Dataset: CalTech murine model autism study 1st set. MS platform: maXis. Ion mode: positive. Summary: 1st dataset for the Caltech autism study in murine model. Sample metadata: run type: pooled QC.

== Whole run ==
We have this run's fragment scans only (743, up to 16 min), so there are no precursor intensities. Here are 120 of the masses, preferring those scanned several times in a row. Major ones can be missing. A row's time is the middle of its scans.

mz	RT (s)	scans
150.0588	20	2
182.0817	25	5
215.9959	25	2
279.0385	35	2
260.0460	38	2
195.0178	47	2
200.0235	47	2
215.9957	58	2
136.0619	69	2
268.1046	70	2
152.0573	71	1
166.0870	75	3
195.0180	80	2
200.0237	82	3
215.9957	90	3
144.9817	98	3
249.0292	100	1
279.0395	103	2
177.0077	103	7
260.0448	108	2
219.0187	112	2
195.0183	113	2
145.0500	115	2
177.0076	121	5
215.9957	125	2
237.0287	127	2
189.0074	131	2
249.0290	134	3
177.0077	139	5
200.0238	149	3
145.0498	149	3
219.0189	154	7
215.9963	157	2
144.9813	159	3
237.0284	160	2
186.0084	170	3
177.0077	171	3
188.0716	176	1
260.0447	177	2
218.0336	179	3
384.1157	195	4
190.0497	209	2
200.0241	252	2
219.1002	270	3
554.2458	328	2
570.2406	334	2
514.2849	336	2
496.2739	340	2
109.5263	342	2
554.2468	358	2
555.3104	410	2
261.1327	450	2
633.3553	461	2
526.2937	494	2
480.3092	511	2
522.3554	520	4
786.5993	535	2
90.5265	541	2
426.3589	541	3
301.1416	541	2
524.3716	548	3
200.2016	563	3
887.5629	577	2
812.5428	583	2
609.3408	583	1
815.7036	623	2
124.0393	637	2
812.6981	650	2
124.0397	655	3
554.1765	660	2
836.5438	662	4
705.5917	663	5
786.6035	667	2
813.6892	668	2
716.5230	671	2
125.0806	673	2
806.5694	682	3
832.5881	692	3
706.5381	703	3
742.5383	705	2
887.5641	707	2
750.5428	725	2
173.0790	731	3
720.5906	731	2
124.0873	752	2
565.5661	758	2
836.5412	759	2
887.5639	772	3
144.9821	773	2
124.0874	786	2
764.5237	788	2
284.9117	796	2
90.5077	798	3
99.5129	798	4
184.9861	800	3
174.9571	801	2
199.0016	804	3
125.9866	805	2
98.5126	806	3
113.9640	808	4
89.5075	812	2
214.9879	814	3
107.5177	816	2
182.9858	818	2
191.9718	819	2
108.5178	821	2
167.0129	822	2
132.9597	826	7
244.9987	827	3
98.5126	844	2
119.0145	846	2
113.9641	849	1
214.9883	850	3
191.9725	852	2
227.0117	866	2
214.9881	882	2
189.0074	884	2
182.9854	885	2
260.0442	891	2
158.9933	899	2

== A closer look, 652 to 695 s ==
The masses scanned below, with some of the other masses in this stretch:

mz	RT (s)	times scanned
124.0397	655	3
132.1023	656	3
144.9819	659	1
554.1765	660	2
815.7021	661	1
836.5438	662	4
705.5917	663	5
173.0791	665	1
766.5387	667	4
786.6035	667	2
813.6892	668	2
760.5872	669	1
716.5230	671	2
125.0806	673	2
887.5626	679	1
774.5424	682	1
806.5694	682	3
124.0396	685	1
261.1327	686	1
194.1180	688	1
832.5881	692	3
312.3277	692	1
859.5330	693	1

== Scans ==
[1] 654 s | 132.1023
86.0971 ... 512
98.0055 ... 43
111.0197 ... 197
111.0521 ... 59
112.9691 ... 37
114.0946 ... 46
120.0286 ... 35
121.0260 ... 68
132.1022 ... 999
[M+H]+ of C6H13NO2; a weak lead is Leucine, CC(C)CC(N)C(=O)O or something close to it. Confidence 0.60. Class: Carboxylic acids and derivatives.
Annotated peaks:
- m/z 132.1022 precursor
- m/z 86.0971 C5H12N+ (loss of CH2O2)

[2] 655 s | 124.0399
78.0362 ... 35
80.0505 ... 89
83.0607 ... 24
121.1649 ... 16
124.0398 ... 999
Ion formula C6H6NO2+; adduct and structure open. A better scan would help confirm this.

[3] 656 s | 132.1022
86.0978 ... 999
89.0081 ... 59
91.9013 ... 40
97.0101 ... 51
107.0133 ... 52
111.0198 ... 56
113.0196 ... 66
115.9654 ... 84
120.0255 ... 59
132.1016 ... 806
Ion formula C6H14NO2+; adduct and structure open. A better scan would help confirm this.

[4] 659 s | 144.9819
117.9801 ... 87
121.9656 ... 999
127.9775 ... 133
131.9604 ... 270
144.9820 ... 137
Reads as inorganic or metal-containing ion. Confidence 0.80.

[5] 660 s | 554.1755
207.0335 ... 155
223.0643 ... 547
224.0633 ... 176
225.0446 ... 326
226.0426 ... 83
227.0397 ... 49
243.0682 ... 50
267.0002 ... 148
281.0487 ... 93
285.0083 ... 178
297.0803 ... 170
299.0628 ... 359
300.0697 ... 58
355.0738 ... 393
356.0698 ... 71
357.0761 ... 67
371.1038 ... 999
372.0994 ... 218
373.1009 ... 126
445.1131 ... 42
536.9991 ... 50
Reads as siloxane background ion. Confidence 0.95.

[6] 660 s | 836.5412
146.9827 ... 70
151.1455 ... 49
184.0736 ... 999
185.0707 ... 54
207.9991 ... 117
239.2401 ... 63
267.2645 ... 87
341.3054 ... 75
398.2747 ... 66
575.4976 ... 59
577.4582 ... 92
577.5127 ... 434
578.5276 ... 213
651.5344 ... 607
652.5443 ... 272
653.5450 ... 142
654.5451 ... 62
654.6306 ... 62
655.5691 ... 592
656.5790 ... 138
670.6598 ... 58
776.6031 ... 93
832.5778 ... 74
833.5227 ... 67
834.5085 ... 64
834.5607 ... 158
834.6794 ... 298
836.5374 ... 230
C46H79NO10P+; most likely C46H78NO10P as [M+H]+. No structure assigned. Confidence 0.77.
Annotated peaks:
- m/z 836.5374 precursor
- m/z 653.5450 C43H73O4+
- m/z 575.4976 C37H67O4+
- m/z 341.3054 C21H41O3+
- m/z 207.9991 C5H7NO6P+
- m/z 146.9827 C4H4O4P+

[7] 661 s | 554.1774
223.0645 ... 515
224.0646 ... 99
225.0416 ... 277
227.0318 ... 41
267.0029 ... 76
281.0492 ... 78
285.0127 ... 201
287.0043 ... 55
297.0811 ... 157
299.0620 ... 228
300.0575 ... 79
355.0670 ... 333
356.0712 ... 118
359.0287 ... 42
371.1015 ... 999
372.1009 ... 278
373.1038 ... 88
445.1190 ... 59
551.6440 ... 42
Reads as siloxane background ion. Confidence 0.95.

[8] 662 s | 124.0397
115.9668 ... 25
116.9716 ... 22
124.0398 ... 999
Ion formula probably C6H6NO2+.

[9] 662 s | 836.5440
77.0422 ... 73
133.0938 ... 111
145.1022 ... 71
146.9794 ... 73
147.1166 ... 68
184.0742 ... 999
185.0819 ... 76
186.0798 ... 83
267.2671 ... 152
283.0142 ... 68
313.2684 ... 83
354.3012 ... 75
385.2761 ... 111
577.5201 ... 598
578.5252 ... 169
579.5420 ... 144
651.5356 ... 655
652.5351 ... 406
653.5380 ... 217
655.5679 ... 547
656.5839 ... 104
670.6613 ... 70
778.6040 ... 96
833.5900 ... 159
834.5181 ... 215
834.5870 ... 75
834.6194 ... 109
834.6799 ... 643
Likely the lipid PS 40:6 (C46H78NO10P, [M+H]+).

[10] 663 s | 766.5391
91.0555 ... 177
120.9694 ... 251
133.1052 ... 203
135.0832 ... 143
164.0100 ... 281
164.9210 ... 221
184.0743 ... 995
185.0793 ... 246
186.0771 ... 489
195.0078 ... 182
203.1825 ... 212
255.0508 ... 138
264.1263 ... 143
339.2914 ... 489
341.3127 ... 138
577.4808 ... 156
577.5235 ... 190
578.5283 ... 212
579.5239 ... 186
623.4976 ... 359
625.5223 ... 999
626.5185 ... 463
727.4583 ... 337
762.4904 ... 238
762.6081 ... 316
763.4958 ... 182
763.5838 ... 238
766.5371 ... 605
Ion formula probably C43H77NO8P+.

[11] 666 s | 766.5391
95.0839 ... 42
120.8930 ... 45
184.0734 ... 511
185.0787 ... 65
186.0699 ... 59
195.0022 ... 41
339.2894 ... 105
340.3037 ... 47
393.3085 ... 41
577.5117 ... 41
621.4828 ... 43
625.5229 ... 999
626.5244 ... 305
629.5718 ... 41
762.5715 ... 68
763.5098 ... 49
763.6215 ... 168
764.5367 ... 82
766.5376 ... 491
Ion formula C43H77NO8P+; adduct and structure open.

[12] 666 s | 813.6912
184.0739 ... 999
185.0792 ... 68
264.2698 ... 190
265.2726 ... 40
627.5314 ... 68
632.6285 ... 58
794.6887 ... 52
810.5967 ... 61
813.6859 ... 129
C47H94N2O6P+; most likely C47H93N2O6P as [M+H]+. No structure assigned. Confidence 0.89.
Annotated peaks:
- m/z 813.6859 precursor
- m/z 632.6285 C42H82NO2+

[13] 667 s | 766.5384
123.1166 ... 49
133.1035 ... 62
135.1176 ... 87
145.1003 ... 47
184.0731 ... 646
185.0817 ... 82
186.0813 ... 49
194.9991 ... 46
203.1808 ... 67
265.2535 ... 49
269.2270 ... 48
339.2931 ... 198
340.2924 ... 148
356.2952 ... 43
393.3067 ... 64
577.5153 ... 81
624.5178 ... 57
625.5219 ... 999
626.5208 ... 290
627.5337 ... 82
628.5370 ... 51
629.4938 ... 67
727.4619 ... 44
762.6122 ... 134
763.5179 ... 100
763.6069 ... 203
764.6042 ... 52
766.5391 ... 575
Ion formula C43H77NO8P+; adduct and structure open.

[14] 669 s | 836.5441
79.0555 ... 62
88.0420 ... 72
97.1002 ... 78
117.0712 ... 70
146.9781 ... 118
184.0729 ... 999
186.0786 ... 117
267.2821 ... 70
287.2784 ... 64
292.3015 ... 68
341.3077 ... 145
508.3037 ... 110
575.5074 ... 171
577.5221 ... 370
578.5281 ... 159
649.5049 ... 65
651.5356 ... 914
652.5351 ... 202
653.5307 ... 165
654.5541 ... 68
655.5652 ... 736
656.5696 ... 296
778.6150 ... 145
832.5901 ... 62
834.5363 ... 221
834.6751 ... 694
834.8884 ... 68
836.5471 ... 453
C46H79NO10P+; most likely C46H78NO10P as [M+H]+. No structure assigned. Confidence 0.74.
Annotated peaks:
- m/z 836.5471 precursor
- m/z 655.5652 C43H75O4+
- m/z 653.5307 C39H73O7+
- m/z 577.5221 C40H67NO+•
- m/z 508.3037 C24H47NO8P+
- m/z 341.3077 C24H39N+•
- m/z 184.0729 C5H15NO4P+
- m/z 146.9781 C3HNO6+•
- m/z 97.1002 C7H13+

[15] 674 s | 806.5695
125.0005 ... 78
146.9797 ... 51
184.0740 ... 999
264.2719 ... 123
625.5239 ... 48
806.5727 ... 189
C46H81NO8P+; most likely C46H80NO8P as [M+H]+. No structure assigned. Confidence 0.89.
Annotated peaks:
- m/z 806.5727 precursor
- m/z 125.0005 C2H6O4P+

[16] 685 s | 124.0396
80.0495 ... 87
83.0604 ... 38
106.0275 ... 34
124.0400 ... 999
C6H6NO2+; most likely C6H5NO2 as [M+H]+. No structure assigned. A better scan would help confirm this. Confidence 0.79.
Annotated peaks:
- m/z 124.0400 precursor
- m/z 106.0275 C6H4NO+ (loss of H2O)
- m/z 80.0495 C5H6N+ (loss of CO2)
Candidates for C6H5NO2 [M+H]+, with the chance of each:
- nicotinic acid, O=C(O)c1cccnc1 0.38
- Isonicotinic acid, O=C(O)c1ccncc1 0.12
- (2-hydroxy-2H-pyridin-3-ylidene)methanone, O=C=C1C=CC=NC1O 0.05
- none of these 0.45

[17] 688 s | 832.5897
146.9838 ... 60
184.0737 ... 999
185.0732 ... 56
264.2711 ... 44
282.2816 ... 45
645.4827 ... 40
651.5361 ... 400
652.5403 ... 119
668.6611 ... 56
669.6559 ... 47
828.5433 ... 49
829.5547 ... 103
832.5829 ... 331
Likely the lipid PC 40:7 (C48H82NO8P, [M+H]+). Confidence 0.74.
Annotated peaks:
- m/z 832.5829 precursor
- m/z 645.4827 C36H70O7P+
- m/z 146.9838 C4H4O4P+

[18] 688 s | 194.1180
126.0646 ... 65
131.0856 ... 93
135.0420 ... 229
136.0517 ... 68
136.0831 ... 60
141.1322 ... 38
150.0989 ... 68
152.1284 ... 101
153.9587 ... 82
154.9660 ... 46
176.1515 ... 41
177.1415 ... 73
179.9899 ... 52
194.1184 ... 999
Ion formula probably C11H16NO2+.

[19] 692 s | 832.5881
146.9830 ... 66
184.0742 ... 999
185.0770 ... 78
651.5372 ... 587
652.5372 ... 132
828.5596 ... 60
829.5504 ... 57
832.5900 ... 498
C48H83NO8P+; most likely C48H82NO8P as [M+H]+. No structure assigned. Confidence 0.83.
Annotated peaks:
- m/z 832.5900 precursor
- m/z 146.9830 C4H4O4P+

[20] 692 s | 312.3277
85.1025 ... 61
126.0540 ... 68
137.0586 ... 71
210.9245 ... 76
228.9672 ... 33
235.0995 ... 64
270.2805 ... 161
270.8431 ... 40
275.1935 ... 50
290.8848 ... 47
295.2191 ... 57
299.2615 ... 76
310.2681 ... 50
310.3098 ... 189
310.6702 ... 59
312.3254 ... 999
Ion formula probably C20H42NO+. A better scan would help confirm this.

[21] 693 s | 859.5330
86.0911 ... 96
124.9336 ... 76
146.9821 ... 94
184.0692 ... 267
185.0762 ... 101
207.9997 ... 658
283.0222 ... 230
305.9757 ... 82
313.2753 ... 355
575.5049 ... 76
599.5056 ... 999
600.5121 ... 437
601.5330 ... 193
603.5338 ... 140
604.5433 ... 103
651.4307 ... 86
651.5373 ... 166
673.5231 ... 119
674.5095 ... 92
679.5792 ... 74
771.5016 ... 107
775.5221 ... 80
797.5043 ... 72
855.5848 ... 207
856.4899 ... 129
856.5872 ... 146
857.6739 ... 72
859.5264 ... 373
C45H80O13P+; most likely C45H79O13P as [M+H]+. No structure assigned. Confidence 0.74.
Annotated peaks:
- m/z 859.5264 precursor
- m/z 673.5231 C38H73O9+
- m/z 651.5373 C36H75O9+
- m/z 604.5433 C39H72O4+•
- m/z 603.5338 C39H71O4+
- m/z 600.5121 C39H68O4+•
- m/z 599.5056 C39H67O4+
- m/z 575.5049 C37H67O4+

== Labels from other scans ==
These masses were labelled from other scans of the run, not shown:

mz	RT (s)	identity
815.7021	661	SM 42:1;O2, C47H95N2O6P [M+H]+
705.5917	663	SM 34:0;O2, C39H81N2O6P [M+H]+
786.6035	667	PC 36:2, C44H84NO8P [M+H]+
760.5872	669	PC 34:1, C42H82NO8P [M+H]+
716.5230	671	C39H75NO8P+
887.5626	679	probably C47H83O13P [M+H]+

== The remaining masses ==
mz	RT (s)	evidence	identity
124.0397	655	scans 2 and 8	probably C6H6NO2+
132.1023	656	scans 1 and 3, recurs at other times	tentatively Leucine or an isomer, C6H13NO2 [M+H]+ (perhaps background, or a peak's tail)
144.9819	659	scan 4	probably an inorganic or metal-containing ion
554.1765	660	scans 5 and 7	probably a siloxane background ion
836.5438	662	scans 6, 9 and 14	likely PS 40:6, C46H78NO10P [M+H]+
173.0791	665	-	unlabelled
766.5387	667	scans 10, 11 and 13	tentatively C43H77NO8P+
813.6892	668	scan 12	probably C47H93N2O6P [M+H]+
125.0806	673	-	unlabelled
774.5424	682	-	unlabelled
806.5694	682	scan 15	probably C46H80NO8P [M+H]+
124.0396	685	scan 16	probably C6H5NO2 [M+H]+
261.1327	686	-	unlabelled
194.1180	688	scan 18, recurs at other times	tentatively C11H16NO2+ (perhaps background, or a peak's tail)
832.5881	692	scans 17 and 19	likely PC 40:7, C48H82NO8P [M+H]+
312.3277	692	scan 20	tentatively C20H42NO+
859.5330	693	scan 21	probably C45H79O13P [M+H]+